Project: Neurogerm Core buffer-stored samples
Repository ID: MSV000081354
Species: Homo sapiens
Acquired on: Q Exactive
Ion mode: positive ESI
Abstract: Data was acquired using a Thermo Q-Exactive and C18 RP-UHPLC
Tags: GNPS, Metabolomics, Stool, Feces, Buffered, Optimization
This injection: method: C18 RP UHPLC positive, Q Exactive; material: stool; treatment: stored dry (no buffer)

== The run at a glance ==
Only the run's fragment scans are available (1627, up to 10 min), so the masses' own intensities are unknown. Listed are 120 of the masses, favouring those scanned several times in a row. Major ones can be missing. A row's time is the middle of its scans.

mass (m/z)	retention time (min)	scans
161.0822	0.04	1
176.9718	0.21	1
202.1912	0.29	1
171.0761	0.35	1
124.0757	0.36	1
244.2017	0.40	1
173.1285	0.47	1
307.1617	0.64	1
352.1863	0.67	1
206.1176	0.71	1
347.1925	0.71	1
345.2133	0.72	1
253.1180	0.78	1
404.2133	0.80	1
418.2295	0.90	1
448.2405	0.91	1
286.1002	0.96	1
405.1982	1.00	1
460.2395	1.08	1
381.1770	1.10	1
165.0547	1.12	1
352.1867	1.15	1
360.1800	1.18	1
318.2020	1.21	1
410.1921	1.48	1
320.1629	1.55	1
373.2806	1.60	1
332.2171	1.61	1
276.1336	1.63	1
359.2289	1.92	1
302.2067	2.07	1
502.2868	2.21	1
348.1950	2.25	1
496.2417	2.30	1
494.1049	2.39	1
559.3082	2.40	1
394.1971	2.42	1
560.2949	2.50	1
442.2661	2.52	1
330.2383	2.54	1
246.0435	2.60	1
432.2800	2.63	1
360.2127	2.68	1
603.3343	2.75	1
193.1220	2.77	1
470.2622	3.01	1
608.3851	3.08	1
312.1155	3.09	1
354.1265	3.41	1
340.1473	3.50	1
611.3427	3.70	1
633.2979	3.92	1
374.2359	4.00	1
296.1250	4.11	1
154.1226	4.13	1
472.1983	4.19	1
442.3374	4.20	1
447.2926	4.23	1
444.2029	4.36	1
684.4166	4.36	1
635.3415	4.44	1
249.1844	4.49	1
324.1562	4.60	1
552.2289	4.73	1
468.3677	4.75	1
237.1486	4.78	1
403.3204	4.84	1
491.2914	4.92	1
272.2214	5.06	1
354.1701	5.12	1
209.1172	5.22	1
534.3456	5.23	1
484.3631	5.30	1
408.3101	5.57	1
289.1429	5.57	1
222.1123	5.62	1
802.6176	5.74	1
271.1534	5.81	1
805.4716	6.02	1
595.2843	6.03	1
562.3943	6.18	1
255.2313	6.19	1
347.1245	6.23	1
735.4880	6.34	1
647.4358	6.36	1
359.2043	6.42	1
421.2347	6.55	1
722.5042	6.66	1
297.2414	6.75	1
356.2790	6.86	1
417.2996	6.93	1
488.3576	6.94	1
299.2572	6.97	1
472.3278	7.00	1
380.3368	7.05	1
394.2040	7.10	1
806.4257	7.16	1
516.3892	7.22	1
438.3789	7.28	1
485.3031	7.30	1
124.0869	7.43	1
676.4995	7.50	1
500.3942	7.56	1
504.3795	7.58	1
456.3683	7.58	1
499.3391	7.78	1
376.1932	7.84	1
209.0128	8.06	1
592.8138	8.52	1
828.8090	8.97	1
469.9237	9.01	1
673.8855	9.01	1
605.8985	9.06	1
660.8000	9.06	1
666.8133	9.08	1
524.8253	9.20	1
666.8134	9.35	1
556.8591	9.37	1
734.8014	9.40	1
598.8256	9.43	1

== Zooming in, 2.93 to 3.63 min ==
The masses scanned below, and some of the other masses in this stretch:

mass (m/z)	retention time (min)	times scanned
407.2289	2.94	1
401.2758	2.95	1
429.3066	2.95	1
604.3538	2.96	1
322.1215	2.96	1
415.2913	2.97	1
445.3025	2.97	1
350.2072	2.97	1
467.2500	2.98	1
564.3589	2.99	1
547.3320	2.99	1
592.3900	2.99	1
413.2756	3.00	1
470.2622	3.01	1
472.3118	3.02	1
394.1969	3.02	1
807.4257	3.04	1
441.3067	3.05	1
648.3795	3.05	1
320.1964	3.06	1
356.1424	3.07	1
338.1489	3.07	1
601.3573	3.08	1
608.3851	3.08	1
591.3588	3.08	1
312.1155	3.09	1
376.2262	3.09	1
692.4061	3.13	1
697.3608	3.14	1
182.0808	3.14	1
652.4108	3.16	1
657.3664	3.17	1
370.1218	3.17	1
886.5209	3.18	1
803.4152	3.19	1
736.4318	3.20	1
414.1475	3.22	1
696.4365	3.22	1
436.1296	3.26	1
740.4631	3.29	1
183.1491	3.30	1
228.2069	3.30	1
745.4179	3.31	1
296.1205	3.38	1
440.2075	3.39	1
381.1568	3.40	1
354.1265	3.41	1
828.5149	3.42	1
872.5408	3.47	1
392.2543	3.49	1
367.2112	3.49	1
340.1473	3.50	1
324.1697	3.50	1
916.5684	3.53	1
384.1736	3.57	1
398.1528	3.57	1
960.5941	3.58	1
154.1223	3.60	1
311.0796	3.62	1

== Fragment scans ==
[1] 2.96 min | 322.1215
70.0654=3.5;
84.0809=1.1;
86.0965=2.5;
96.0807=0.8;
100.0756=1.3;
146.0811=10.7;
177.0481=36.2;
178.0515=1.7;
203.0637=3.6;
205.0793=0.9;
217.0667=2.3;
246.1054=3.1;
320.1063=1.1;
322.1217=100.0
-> Ion C15H20N3O3S+, likely [M+H]+ of C15H19N3O3S; structure open. Confidence 0.99. Likely class: Diazinanes.
Peak formulas, by exact mass: m/z 70.0654 C4H8N+; m/z 86.0965 C5H12N+; m/z 146.0811 C6H12NO3+ (C9H8N2S lost); m/z 177.0481 C9H9N2S+ (C6H11NO3 lost); m/z 203.0637 C11H11N2S+ (C4H9NO3 lost); m/z 246.1054 C13H16N3S+ (C2H4O3 lost); m/z 322.1217 C15H20N3O3S+ precursor
Ranked candidates for C15H19N3O3S [M+H]+: O=C(O)COCCN1CCN(c2nsc3ccccc23)CC1 (in silico), p=23%; none of these, p=77%

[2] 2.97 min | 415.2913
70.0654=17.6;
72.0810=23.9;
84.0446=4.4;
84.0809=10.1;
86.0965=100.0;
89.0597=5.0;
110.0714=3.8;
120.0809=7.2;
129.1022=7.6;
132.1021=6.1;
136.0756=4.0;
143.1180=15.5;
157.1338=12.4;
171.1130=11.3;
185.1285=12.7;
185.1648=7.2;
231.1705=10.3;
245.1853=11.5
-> [M+H]+ of C20H38N4O5; a weak lead is CC(C)CC(NC(=O)C(CC(C)C)NC(=O)C(NC(=O)C(C)N)C(C)C)C(=O)O or something close to it. Confidence 0.51. Likely class: Polypeptides.
Peak formulas, by exact mass: m/z 70.0654 C4H8N+; m/z 72.0810 C4H10N+; m/z 84.0446 C4H6NO+; m/z 84.0809 C5H10N+; m/z 86.0965 C5H12N+; m/z 120.0809 C8H10N+; m/z 129.1022 C6H13N2O+; m/z 132.1021 C6H14NO2+; m/z 143.1180 C7H15N2O+; m/z 157.1338 C8H17N2O+; m/z 171.1130 C8H15N2O2+; m/z 185.1285 C9H17N2O2+; m/z 185.1648 C10H21N2O+; m/z 231.1705 C11H23N2O3+ (C9H16N2O2 lost); m/z 245.1853 C12H25N2O3+ (C8H14N2O2 lost)

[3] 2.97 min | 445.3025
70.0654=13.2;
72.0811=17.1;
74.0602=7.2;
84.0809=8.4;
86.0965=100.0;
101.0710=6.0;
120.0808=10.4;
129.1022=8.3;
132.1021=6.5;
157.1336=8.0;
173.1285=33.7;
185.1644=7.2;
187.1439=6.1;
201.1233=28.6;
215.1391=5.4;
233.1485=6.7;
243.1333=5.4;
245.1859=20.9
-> Ion C21H41N4O6+, likely [M+H]+ of C21H40N4O6; structure open. Confidence 0.95.
Peak formulas, by exact mass: m/z 70.0654 C4H8N+; m/z 72.0811 C4H10N+; m/z 74.0602 C3H8NO+; m/z 84.0809 C5H10N+; m/z 86.0965 C5H12N+; m/z 101.0710 C4H9N2O+; m/z 120.0808 C8H10N+; m/z 129.1022 C6H13N2O+; m/z 132.1021 C6H14NO2+; m/z 157.1336 C8H17N2O+; m/z 173.1285 C8H17N2O2+; m/z 185.1644 C10H21N2O+; m/z 187.1439 C9H19N2O2+; m/z 201.1233 C9H17N2O3+; m/z 215.1391 C10H19N2O3+; m/z 233.1485 C10H21N2O4+; m/z 243.1333 C11H19N2O4+; m/z 245.1859 C12H25N2O3+

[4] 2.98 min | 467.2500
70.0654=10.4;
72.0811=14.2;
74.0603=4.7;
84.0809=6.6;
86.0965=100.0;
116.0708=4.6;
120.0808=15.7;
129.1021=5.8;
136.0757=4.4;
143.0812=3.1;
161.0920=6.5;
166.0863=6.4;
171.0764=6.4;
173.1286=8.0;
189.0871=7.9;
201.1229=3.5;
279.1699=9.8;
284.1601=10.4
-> Tentative composition C22H35N4O7+. Confidence 0.61.
Peak formulas, by exact mass: m/z 70.0654 C4H8N+; m/z 72.0811 C4H10N+; m/z 74.0603 C3H8NO+; m/z 84.0809 C5H10N+; m/z 86.0965 C5H12N+; m/z 116.0708 C5H10NO2+; m/z 120.0808 C8H10N+; m/z 129.1021 C6H13N2O+; m/z 136.0757 C8H10NO+; m/z 161.0920 C6H13N2O3+; m/z 166.0863 C9H12NO2+; m/z 171.0764 C7H11N2O3+; m/z 173.1286 C8H17N2O2+; m/z 189.0871 C7H13N2O4+; m/z 279.1699 C15H23N2O3+ (C7H12N2O4 lost); m/z 284.1601 C13H22N3O4+ (C9H13NO3 lost)

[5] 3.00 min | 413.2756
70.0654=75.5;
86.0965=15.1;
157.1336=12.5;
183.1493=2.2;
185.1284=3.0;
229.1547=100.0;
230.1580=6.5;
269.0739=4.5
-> Ion C20H37N4O5+, likely [M+H]+ of C20H36N4O5; structure open. Confidence 0.99. Likely class: Polypeptides.
Peak formulas, by exact mass: m/z 70.0654 C4H8N+; m/z 86.0965 C5H12N+; m/z 157.1336 C8H17N2O+; m/z 229.1547 C11H21N2O3+ (C9H16N2O2 lost)

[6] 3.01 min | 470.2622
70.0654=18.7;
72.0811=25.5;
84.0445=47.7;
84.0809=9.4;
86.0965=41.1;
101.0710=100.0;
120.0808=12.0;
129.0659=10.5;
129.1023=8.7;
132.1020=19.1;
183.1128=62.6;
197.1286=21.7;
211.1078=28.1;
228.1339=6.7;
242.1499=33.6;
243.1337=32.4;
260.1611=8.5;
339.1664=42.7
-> Ion C21H36N5O7+, likely [M+H]+ of C21H35N5O7; structure open. Confidence 0.96. Likely class: Polypeptides.
Peak formulas, by exact mass: m/z 70.0654 C4H8N+; m/z 72.0811 C4H10N+; m/z 84.0445 C4H6NO+; m/z 84.0809 C5H10N+; m/z 86.0965 C5H12N+; m/z 101.0710 C4H9N2O+; m/z 120.0808 C8H10N+; m/z 129.0659 C5H9N2O2+; m/z 129.1023 C6H13N2O+; m/z 132.1020 C6H14NO2+; m/z 183.1128 C9H15N2O2+; m/z 197.1286 C10H17N2O2+; m/z 211.1078 C10H15N2O3+; m/z 228.1339 C10H18N3O3+; m/z 242.1499 C11H20N3O3+; m/z 243.1337 C11H19N2O4+; m/z 260.1611 C11H22N3O4+; m/z 339.1664 C15H23N4O5+ (C6H13NO2 lost)

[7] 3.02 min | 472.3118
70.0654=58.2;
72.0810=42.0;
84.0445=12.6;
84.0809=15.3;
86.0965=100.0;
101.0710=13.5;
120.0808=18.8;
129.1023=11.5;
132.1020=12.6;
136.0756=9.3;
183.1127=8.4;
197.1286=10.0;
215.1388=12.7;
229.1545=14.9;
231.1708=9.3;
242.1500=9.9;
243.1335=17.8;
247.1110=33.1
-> Tentative composition C22H42N5O6+. Confidence 0.85.
Peak formulas, by exact mass: m/z 70.0654 C4H8N+; m/z 72.0810 C4H10N+; m/z 84.0445 C4H6NO+; m/z 84.0809 C5H10N+; m/z 86.0965 C5H12N+; m/z 101.0710 C4H9N2O+; m/z 120.0808 C8H10N+; m/z 129.1023 C6H13N2O+; m/z 132.1020 C6H14NO2+; m/z 136.0756 C8H10NO+; m/z 183.1127 C9H15N2O2+; m/z 197.1286 C10H17N2O2+; m/z 215.1388 C10H19N2O3+; m/z 229.1545 C11H21N2O3+; m/z 231.1708 C11H23N2O3+; m/z 242.1500 C11H20N3O3+; m/z 243.1335 C11H19N2O4+; m/z 247.1110 C18H15O+

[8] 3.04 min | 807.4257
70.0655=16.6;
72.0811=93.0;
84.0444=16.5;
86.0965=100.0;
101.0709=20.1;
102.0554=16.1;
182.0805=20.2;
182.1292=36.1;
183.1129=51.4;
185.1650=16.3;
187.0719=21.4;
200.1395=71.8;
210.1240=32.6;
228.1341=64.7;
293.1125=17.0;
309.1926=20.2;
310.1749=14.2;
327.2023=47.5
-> By mass alone: 102.0554 C4H8NO2+, 101.0709 C4H9N2O+, 86.0965 C5H12N+, 84.0444 C4H6NO+, 72.0811 C4H10N+, 70.0655 C4H8N+.

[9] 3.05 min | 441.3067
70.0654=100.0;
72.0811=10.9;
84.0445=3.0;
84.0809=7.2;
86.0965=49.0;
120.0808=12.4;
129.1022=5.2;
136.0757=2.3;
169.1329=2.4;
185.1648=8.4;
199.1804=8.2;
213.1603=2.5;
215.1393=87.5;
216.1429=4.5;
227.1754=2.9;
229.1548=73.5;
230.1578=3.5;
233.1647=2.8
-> Ion C22H41N4O5+, likely [M+H]+ of C22H40N4O5; structure open. Confidence 0.98. Likely class: Polypeptides.
Peak formulas, by exact mass: m/z 70.0654 C4H8N+; m/z 72.0811 C4H10N+; m/z 84.0809 C5H10N+; m/z 86.0965 C5H12N+; m/z 120.0808 C8H10N+; m/z 129.1022 C6H13N2O+; m/z 185.1648 C10H21N2O+; m/z 199.1804 C11H23N2O+; m/z 215.1393 C10H19N2O3+; m/z 229.1548 C11H21N2O3+
Ranked candidates for C22H40N4O5 [M+H]+: CCC(C)C(NC(=O)C(N)CC(C)C)C(=O)N1CCCC1C(=O)NC(C(=O)O)C(C)C (in silico), p=4%; CC(C)CC(N)C(=O)NC(CC(C)C)C(=O)N1CCCC1C(=O)NC(C(=O)O)C(C)C (in silico), p=3%; CCC(C)C(N)C(=O)NC(C(=O)N1CCCC1C(=O)NC(C(=O)O)C(C)C)C(C)CC (in silico), p=3%; none of these, p=90%

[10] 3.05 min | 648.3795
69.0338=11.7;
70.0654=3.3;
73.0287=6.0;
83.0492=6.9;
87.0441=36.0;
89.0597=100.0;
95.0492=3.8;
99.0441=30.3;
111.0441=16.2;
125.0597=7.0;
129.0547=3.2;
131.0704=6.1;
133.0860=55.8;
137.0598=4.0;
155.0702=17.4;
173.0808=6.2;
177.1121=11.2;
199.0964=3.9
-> Ion C28H58NO15+, likely [M+NH4]+ of C28H54O15; structure open. Confidence 0.96.
Peak formulas, by exact mass: m/z 69.0338 C4H5O+; m/z 73.0287 C3H5O2+; m/z 83.0492 C5H7O+; m/z 87.0441 C4H7O2+; m/z 89.0597 C4H9O2+; m/z 99.0441 C5H7O2+; m/z 111.0441 C6H7O2+; m/z 125.0597 C7H9O2+; m/z 131.0704 C6H11O3+; m/z 133.0860 C6H13O3+; m/z 137.0598 C8H9O2+; m/z 155.0702 C8H11O3+; m/z 173.0808 C8H13O4+; m/z 177.1121 C8H17O4+
Ranked candidates for C28H54O15 [M+NH4]+: OCCOCCOCCOCCOCCOCCOC1COC2C(OCCOCCOCCOCCOCCO)COC12 (in silico), p=14%; none of these, p=86%

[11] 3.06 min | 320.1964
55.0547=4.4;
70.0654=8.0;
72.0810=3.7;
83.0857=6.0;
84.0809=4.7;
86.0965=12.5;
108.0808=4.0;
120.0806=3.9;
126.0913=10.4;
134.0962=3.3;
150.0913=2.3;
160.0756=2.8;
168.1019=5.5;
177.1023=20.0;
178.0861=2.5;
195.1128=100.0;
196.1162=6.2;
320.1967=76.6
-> Candidate ion formulas, none certain: C17H26N3O3+, score 0.68. Top candidate: [M+H]+ of C17H25N3O3. Under C17H26N3O3+: fragment formulas: 195.1128 C10H15N2O2+, 177.1023 C10H13N2O+, 168.1019 C9H14NO2+, 126.0913 C7H12NO+, 86.0965 C5H12N+, 84.0809 C5H10N+, 83.0857 C6H11+, 70.0654 C4H8N+, 55.0547 C4H7+.

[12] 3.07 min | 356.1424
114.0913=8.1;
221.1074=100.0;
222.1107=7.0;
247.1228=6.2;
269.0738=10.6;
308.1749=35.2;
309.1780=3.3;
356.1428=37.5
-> Ion C19H22N3O2S+, likely [M+H]+ of C19H21N3O2S; structure open. Confidence 0.98. Likely class: Benzothiazepines.
Peak formulas, by exact mass: m/z 114.0913 C6H12NO+; m/z 221.1074 C15H13N2+ (C4H9NO2S lost); m/z 247.1228 C17H15N2+ (C2H7NO2S lost); m/z 269.0738 C15H13N2OS+ (C4H9NO lost); m/z 308.1749 C19H22N3O+ (OS lost); m/z 356.1428 C19H22N3O2S+ precursor
Ranked candidates for C19H21N3O2S [M+H]+: O=S1c2ccccc2N=C(N2CCN(CCO)CC2)c2ccccc21 (in silico), p=22%; none of these, p=78%

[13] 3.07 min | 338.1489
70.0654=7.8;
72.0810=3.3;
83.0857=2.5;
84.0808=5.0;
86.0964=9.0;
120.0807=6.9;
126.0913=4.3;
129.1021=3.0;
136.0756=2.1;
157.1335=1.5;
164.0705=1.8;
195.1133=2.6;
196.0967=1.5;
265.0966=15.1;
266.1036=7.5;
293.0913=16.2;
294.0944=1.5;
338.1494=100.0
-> [M+H]+ of C19H19N3O3; a weak lead is Zolpidem carboxylic acid, Cc1ccc2nc(-c3ccc(C(=O)O)cc3)c(CC(=O)N(C)C)n2c1 or something close to it. Confidence 0.64.
Peak formulas, by exact mass: m/z 70.0654 C4H8N+; m/z 72.0810 C4H10N+; m/z 83.0857 C6H11+; m/z 84.0808 C5H10N+; m/z 86.0964 C5H12N+; m/z 120.0807 C8H10N+; m/z 126.0913 C7H12NO+; m/z 129.1021 C6H13N2O+; m/z 136.0756 C8H10NO+; m/z 164.0705 C9H10NO2+ (C10H10N2O lost); m/z 195.1133 C10H15N2O2+ (C9H5NO lost); m/z 196.0967 C10H14NO3+ (C9H6N2 lost); m/z 265.0966 C16H13N2O2+ (C3H7NO lost); m/z 293.0913 C17H13N2O3+ (C2H7N lost); m/z 338.1494 C19H20N3O3+ precursor
Ranked candidates for C19H19N3O3 [M+H]+: Zolpidem carboxylic acid, Cc1ccc2nc(-c3ccc(C(=O)O)cc3)c(CC(=O)N(C)C)n2c1, p=34%; Cc1ccc(-c2nc3ccc(C(=O)O)cn3c2CC(=O)N(C)C)cc1, p=14%; Cc1ccc(-c2nc3cc(C(=O)O)ccn3c2CC(=O)N(C)C)cc1 (in silico), p=5%; none of these, p=47%

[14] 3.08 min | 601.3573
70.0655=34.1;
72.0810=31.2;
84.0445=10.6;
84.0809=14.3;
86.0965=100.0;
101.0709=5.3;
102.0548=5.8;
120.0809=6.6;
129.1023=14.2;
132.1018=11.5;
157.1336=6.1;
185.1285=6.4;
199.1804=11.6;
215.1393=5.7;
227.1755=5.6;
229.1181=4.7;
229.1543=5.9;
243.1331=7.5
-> By mass alone: 157.1336 C8H17N2O+, 132.1018 C6H14NO2+, 129.1023 C6H13N2O+, 120.0809 C8H10N+, 102.0548 C4H8NO2+, 101.0709 C4H9N2O+, 86.0965 C5H12N+, 84.0809 C5H10N+, 84.0445 C4H6NO+, 72.0810 C4H10N+, 70.0655 C4H8N+.

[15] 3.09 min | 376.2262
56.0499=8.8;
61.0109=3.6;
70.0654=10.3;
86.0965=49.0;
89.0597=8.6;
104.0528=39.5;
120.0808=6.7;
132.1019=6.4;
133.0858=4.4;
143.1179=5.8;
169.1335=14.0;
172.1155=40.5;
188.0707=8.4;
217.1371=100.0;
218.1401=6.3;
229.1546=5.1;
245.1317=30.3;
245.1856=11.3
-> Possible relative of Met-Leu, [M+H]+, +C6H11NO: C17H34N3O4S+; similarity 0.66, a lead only. Candidate ion formulas, none certain: C17H34N3O4S+, score 0.51. Top candidate: [M+H]+ of C17H33N3O4S. Under C17H34N3O4S+: fragments: 245.1856 C12H25N2O3+, 245.1317 C11H21N2O2S+, 229.1546 C11H21N2O3+, 217.1371 C10H21N2OS+, 188.0707 C11H10NO2+, 172.1155 C9H18NS+, 169.1335 C9H17N2O+, 143.1179 C7H15N2O+, 132.1019 C6H14NO2+, 120.0808 C8H10N+, 104.0528 C4H10NS+, 86.0965 C5H12N+, 70.0654 C4H8N+, 56.0499 C3H6N+.

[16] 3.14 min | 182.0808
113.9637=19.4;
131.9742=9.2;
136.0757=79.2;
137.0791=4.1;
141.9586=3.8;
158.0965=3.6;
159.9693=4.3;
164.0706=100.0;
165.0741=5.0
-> Ion C9H12NO3+, likely [M+H]+ of C9H11NO3; structure open. Confidence 0.90.
Peak formulas, by exact mass: m/z 136.0757 C8H10NO+ (CH2O2 lost); m/z 164.0706 C9H10NO2+ (H2O lost)

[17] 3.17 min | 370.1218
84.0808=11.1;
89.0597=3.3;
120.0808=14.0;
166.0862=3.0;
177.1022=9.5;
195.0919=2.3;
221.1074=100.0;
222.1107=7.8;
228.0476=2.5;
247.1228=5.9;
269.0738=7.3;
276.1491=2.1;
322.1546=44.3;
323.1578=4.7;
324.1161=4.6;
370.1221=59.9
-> Ion C19H20N3O3S+, likely [M+H]+ of C19H19N3O3S; structure open. Confidence 0.96. Likely class: Benzothiazepines.
Peak formulas, by exact mass: m/z 84.0808 C5H10N+; m/z 120.0808 C8H10N+; m/z 177.1022 C10H13N2O+ (C9H7NO2S lost); m/z 221.1074 C15H13N2+ (C4H7NO3S lost); m/z 247.1228 C17H15N2+ (C2H5NO3S lost); m/z 269.0738 C15H13N2OS+ (C4H7NO2 lost); m/z 322.1546 C19H20N3O2+ (OS lost); m/z 324.1161 C18H18N3OS+ (CH2O2 lost); m/z 370.1221 C19H20N3O3S+ precursor
Ranked candidates for C19H19N3O3S [M+H]+: O=C(O)CN1CCN(C2=Nc3ccccc3S(=O)c3ccccc32)CC1 (in silico), p=22%; none of these, p=78%

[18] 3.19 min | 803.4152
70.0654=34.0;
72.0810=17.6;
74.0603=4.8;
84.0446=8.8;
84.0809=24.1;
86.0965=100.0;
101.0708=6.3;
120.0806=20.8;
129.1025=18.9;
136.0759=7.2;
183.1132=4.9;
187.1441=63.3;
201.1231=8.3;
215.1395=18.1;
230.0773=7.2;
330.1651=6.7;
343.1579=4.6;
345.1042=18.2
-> By mass alone: 136.0759 C8H10NO+, 129.1025 C6H13N2O+, 120.0806 C8H10N+, 101.0708 C4H9N2O+, 86.0965 C5H12N+, 84.0809 C5H10N+, 84.0446 C4H6NO+, 72.0810 C4H10N+, 70.0654 C4H8N+.

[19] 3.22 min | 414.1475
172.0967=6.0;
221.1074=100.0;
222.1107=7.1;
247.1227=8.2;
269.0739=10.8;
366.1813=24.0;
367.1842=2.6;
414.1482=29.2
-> Ion C21H24N3O4S+, likely [M+H]+ of C21H23N3O4S; structure open. Confidence 0.98. Likely class: Benzothiazepines.
Peak formulas, by exact mass: m/z 172.0967 C8H14NO3+; m/z 221.1074 C15H13N2+ (C6H11NO4S lost); m/z 247.1227 C17H15N2+ (C4H9NO4S lost); m/z 269.0739 C15H13N2OS+ (C6H11NO3 lost); m/z 366.1813 C21H24N3O3+ (OS lost); m/z 414.1482 C21H24N3O4S+ precursor
Ranked candidates for C21H23N3O4S [M+H]+: O=C(O)COCCN1CCN(C2=Nc3ccccc3S(=O)c3ccccc32)CC1 (in silico), p=20%; none of these, p=80%

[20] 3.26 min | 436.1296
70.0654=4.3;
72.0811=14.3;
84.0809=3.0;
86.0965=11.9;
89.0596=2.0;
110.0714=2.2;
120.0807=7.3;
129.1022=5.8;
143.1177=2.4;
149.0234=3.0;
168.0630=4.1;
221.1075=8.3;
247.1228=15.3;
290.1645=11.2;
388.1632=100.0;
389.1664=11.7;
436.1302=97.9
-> Comes out with scan 19, and the two masses fit one molecule, C21H23N3O4S, as [M+H]+ there and [M+Na]+ here. The ion is then C21H23N3NaO4S+.
Peak formulas, by exact mass: m/z 70.0654 C4H8N+; m/z 72.0811 C4H10N+; m/z 86.0965 C5H12N+; m/z 120.0807 C8H10N+; m/z 129.1022 C6H13N2O+; m/z 168.0630 C6H11NNaO3+; m/z 247.1228 C17H15N2+ (C4H8NNaO4S lost); m/z 290.1645 C19H20N3+ (C2H3NaO4S lost); m/z 388.1632 C21H23N3NaO3+ (OS lost); m/z 436.1302 C21H23N3NaO4S+ precursor

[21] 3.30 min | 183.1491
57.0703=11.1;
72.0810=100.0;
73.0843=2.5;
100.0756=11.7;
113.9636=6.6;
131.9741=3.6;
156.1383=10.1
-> Composition C10H19N2O+; not identified further. Confidence 1.00.
Peak formulas, by exact mass: m/z 57.0703 C4H9+ (C6H10N2O lost); m/z 72.0810 C4H10N+ (C6H9NO lost); m/z 100.0756 C5H10NO+ (C5H9N lost); m/z 156.1383 C9H18NO+ (HCN lost)

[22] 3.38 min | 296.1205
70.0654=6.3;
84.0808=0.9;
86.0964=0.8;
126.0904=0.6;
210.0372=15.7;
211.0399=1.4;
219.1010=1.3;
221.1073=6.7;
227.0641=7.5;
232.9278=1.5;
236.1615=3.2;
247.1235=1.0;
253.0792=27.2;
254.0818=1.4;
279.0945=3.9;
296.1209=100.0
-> C17H17N3S, [M+H]+, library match (level 2). SMILES c1ccc2c(c1)N=C(N1CCNCC1)c1ccccc1S2. Belongs to Benzothiazepines.
Peak formulas, by exact mass: m/z 70.0654 C4H8N+; m/z 210.0372 C13H8NS+ (C4H10N2 lost); m/z 221.1073 C15H13N2+ (C2H5NS lost); m/z 227.0641 C13H11N2S+ (C4H7N lost); m/z 247.1235 C17H15N2+ (H3NS lost); m/z 253.0792 C15H13N2S+ (C2H5N lost); m/z 279.0945 C17H15N2S+ (NH3 lost); m/z 296.1209 C17H18N3S+ precursor

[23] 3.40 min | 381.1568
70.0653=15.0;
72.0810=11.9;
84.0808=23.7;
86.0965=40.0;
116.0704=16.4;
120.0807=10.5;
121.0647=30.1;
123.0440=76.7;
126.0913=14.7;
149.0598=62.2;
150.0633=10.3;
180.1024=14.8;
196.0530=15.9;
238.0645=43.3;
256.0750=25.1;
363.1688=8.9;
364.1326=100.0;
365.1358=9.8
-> By mass alone: 126.0913 C7H12NO+, 123.0440 C7H7O2+, 121.0647 C8H9O+, 120.0807 C8H10N+, 116.0704 C5H10NO2+, 86.0965 C5H12N+, 84.0808 C5H10N+, 72.0810 C4H10N+, 70.0653 C4H8N+.

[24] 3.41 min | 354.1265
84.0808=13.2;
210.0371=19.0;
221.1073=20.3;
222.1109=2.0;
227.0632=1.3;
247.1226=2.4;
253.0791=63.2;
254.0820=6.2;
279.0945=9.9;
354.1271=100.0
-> Ion C19H20N3O2S+, likely [M+H]+ of C19H19N3O2S; structure open. Confidence 0.99. Likely class: Benzothiazepines.
Peak formulas, by exact mass: m/z 84.0808 C5H10N+; m/z 210.0371 C13H8NS+ (C6H12N2O2 lost); m/z 221.1073 C15H13N2+ (C4H7NO2S lost); m/z 253.0791 C15H13N2S+ (C4H7NO2 lost); m/z 279.0945 C17H15N2S+ (C2H5NO2 lost); m/z 354.1271 C19H20N3O2S+ precursor
Ranked candidates for C19H19N3O2S [M+H]+: O=C(O)CN1CCN(C2=Nc3ccccc3Sc3ccccc32)CC1 (in silico), p=20%; none of these, p=80%

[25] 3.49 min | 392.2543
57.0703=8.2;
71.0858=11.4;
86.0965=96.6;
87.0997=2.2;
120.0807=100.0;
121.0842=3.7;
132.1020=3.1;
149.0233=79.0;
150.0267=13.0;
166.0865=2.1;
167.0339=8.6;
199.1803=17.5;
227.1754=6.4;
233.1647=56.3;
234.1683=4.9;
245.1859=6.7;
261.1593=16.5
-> Ion C21H34N3O4+, likely [M+H]+ of C21H33N3O4; structure open. Confidence 0.98.
Peak formulas, by exact mass: m/z 57.0703 C4H9+; m/z 71.0858 C5H11+; m/z 86.0965 C5H12N+; m/z 120.0807 C8H10N+; m/z 149.0233 C8H5O3+; m/z 167.0339 C8H7O4+; m/z 199.1803 C11H23N2O+ (C10H11NO3 lost); m/z 227.1754 C12H23N2O2+ (C9H11NO2 lost); m/z 233.1647 C14H21N2O+ (C7H13NO3 lost); m/z 245.1859 C12H25N2O3+ (C9H9NO lost); m/z 261.1593 C15H21N2O2+ (C6H13NO2 lost)
Ranked candidates for C21H33N3O4 [M+H]+: Ile-Phe-Ile, CCC(C)C(N)C(=O)NC(Cc1ccccc1)C(=O)NC(C(=O)O)C(C)CC, p=9%; Leu-Phe-Ile, CCC(C)C(NC(=O)C(Cc1ccccc1)NC(=O)C(N)CC(C)C)C(=O)O, p=7%; Leu-Phe-Leu, CC(C)CC(N)C(=O)NC(Cc1ccccc1)C(=O)NC(CC(C)C)C(=O)O, p=5%; Ile-Phe-Leu, CCC(C)C(N)C(=O)NC(Cc1ccccc1)C(=O)NC(CC(C)C)C(=O)O, p=3%; none of these, p=76%

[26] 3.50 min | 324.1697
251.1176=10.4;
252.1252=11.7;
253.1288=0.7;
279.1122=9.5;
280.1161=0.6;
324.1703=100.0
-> [M+H]+ of C19H21N3O2; a weak lead is COc1ccc(-c2nc3ccc(C)cn3c2CC(=O)N(C)C)cc1 or something close to it. Confidence 0.52. Likely class: Azoles.
Peak formulas, by exact mass: m/z 251.1176 C16H15N2O+ (C3H7NO lost); m/z 252.1252 C16H16N2O+•; m/z 279.1122 C17H15N2O2+ (C2H7N lost); m/z 324.1703 C19H22N3O2+ precursor
Ranked candidates for C19H21N3O2 [M+H]+: COc1ccc(-c2nc3ccc(C)cn3c2CC(=O)N(C)C)cc1, p=7%; Cc1ccc(-c2[nH]c3cc(=O)c(C)cn3c2CC(=O)N(C)C)cc1, p=6%; Cc1ccc(-c2nc3c(O)cc(C)cn3c2CC(=O)N(C)C)cc1, p=5%; none of these, p=82%

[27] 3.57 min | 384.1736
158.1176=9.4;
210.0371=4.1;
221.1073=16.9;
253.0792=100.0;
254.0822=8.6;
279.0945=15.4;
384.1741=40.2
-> C21H25N3O2S, seen as [M+H]+. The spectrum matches Quetiapine, C1CN(CCOCCO)CCN1C1=Nc2ccccc2Sc2ccccc21 (MSI level 2). Belongs to Organoheterocyclic compounds > Benzothiazepines.
Peak formulas, by exact mass: m/z 158.1176 C8H16NO2+; m/z 210.0371 C13H8NS+ (C8H18N2O2 lost); m/z 221.1073 C15H13N2+ (C6H13NO2S lost); m/z 253.0792 C15H13N2S+ (C6H13NO2 lost); m/z 279.0945 C17H15N2S+ (C4H11NO2 lost); m/z 384.1741 C21H26N3O2S+ precursor

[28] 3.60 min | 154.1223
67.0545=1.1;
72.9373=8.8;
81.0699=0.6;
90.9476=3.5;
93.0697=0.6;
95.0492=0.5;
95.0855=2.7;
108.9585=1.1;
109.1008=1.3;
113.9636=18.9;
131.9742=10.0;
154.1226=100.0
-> Composition C9H16NO+; not identified further.

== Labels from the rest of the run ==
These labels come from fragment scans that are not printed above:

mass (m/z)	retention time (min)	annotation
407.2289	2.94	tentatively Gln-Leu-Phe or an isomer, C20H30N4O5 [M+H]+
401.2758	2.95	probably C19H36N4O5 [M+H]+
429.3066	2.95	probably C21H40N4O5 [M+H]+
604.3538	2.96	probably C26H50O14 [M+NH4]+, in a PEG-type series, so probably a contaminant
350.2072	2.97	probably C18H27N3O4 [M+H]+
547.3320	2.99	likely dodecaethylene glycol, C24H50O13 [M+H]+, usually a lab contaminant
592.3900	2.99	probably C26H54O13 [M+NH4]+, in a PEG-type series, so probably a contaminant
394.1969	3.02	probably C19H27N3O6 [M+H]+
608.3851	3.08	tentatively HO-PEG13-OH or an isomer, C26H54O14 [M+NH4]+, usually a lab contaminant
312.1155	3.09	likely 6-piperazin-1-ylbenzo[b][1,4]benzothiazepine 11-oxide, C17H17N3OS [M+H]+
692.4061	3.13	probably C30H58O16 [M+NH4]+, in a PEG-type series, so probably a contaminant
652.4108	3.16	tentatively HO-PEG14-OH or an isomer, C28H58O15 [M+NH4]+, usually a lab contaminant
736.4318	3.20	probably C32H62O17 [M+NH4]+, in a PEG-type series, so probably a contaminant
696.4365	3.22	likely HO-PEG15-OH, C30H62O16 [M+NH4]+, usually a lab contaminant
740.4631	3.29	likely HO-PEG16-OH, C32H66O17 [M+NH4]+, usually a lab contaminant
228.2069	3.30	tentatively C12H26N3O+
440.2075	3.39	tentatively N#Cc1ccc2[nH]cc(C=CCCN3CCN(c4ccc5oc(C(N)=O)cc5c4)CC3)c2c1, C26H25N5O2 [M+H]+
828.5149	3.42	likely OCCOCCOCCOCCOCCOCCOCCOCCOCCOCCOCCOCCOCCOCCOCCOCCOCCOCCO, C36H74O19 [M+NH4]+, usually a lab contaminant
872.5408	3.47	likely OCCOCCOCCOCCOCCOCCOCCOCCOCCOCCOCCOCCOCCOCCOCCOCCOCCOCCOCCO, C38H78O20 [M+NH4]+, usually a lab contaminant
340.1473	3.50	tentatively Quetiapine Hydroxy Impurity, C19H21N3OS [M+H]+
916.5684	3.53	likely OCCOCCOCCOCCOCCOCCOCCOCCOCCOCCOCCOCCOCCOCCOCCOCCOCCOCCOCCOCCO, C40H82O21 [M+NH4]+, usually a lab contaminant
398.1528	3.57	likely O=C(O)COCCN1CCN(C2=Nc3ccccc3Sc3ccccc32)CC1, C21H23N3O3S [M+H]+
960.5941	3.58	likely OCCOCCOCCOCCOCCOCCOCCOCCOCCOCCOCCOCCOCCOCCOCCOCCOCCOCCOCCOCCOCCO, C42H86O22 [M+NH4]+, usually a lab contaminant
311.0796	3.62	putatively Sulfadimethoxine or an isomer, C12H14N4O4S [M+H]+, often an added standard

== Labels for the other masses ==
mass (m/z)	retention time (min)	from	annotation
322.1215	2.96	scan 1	probably C15H19N3O3S [M+H]+
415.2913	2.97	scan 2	tentatively CC(C)CC(NC(=O)C(CC(C)C)NC(=O)C(NC(=O)C(C)N)C(C)C)C(=O)O or an isomer, C20H38N4O5 [M+H]+
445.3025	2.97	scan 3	probably C21H40N4O6 [M+H]+
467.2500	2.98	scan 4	tentatively C22H35N4O7+
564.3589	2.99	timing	probably [M+NH4]+ of the molecule that gives 547.3320 (likely dodecaethylene glycol), usually a lab contaminant
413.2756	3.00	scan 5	probably C20H36N4O5 [M+H]+
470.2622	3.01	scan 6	probably C21H35N5O7 [M+H]+
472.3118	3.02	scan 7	tentatively C22H42N5O6+
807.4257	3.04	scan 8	unknown
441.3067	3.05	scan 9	probably C22H40N4O5 [M+H]+
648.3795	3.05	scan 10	probably C28H54O15 [M+NH4]+, in a PEG-type series, so probably a contaminant
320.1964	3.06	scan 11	unknown
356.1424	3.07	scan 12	probably C19H21N3O2S [M+H]+
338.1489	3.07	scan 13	tentatively Zolpidem carboxylic acid or an isomer, C19H19N3O3 [M+H]+
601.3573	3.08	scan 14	unknown
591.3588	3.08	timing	probably [M+H]+ of the molecule that gives 608.3851 (tentatively HO-PEG13-OH or an isomer), usually a lab contaminant
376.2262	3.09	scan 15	unknown
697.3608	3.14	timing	probably [M+Na]+ of the molecule that gives 692.4061 (C30H58O16), in a PEG-type series, so probably a contaminant
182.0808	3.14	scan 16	probably C9H11NO3 [M+H]+
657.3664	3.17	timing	probably [M+Na]+ of the molecule that gives 652.4108 (tentatively HO-PEG14-OH or an isomer), usually a lab contaminant
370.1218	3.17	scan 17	probably C19H19N3O3S [M+H]+
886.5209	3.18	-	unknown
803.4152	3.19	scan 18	unknown
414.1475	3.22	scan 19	probably C21H23N3O4S [M+H]+
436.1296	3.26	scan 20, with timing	probably [M+Na]+ of the molecule that gives 414.1475 (C21H23N3O4S)
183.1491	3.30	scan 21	C10H19N2O+
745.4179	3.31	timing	probably [M+Na]+ of the molecule that gives 740.4631 (likely HO-PEG16-OH), usually a lab contaminant
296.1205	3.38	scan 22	putatively c1ccc2c(c1)N=C(N1CCNCC1)c1ccccc1S2, C17H17N3S [M+H]+
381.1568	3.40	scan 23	unknown
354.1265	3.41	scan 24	probably C19H19N3O2S [M+H]+
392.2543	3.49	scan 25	probably C21H33N3O4 [M+H]+
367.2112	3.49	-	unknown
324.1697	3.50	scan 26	tentatively COc1ccc(-c2nc3ccc(C)cn3c2CC(=O)N(C)C)cc1 or an isomer, C19H21N3O2 [M+H]+
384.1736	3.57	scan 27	putatively Quetiapine, C21H25N3O2S [M+H]+
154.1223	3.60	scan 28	probably C9H16NO+

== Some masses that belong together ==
- At 2.99 min, 2 masses probably come from one molecule, likely dodecaethylene glycol (C24H50O13), usually a lab contaminant: 547.3320 [M+H]+ and 564.3589 [M+NH4]+.
- At 3.08 min, 2 masses probably come from one molecule, tentatively HO-PEG13-OH or an isomer (C26H54O14), usually a lab contaminant: 608.3851 [M+NH4]+ and 591.3588 [M+H]+.
- At 3.13 min, 2 masses probably come from one molecule, C30H58O16, in a PEG-type series, so probably a contaminant: 692.4061 [M+NH4]+ and 697.3608 [M+Na]+.
- At 3.16 min, 2 masses probably come from one molecule, tentatively HO-PEG14-OH or an isomer (C28H58O15), usually a lab contaminant: 652.4108 [M+NH4]+ and 657.3664 [M+Na]+.
- At 3.22 min, 2 masses probably come from one molecule, C21H23N3O4S: 414.1475 [M+H]+ and 436.1296 [M+Na]+.
- At 3.29 min, 2 masses probably come from one molecule, likely HO-PEG16-OH (C32H66O17), usually a lab contaminant: 740.4631 [M+NH4]+ and 745.4179 [M+Na]+.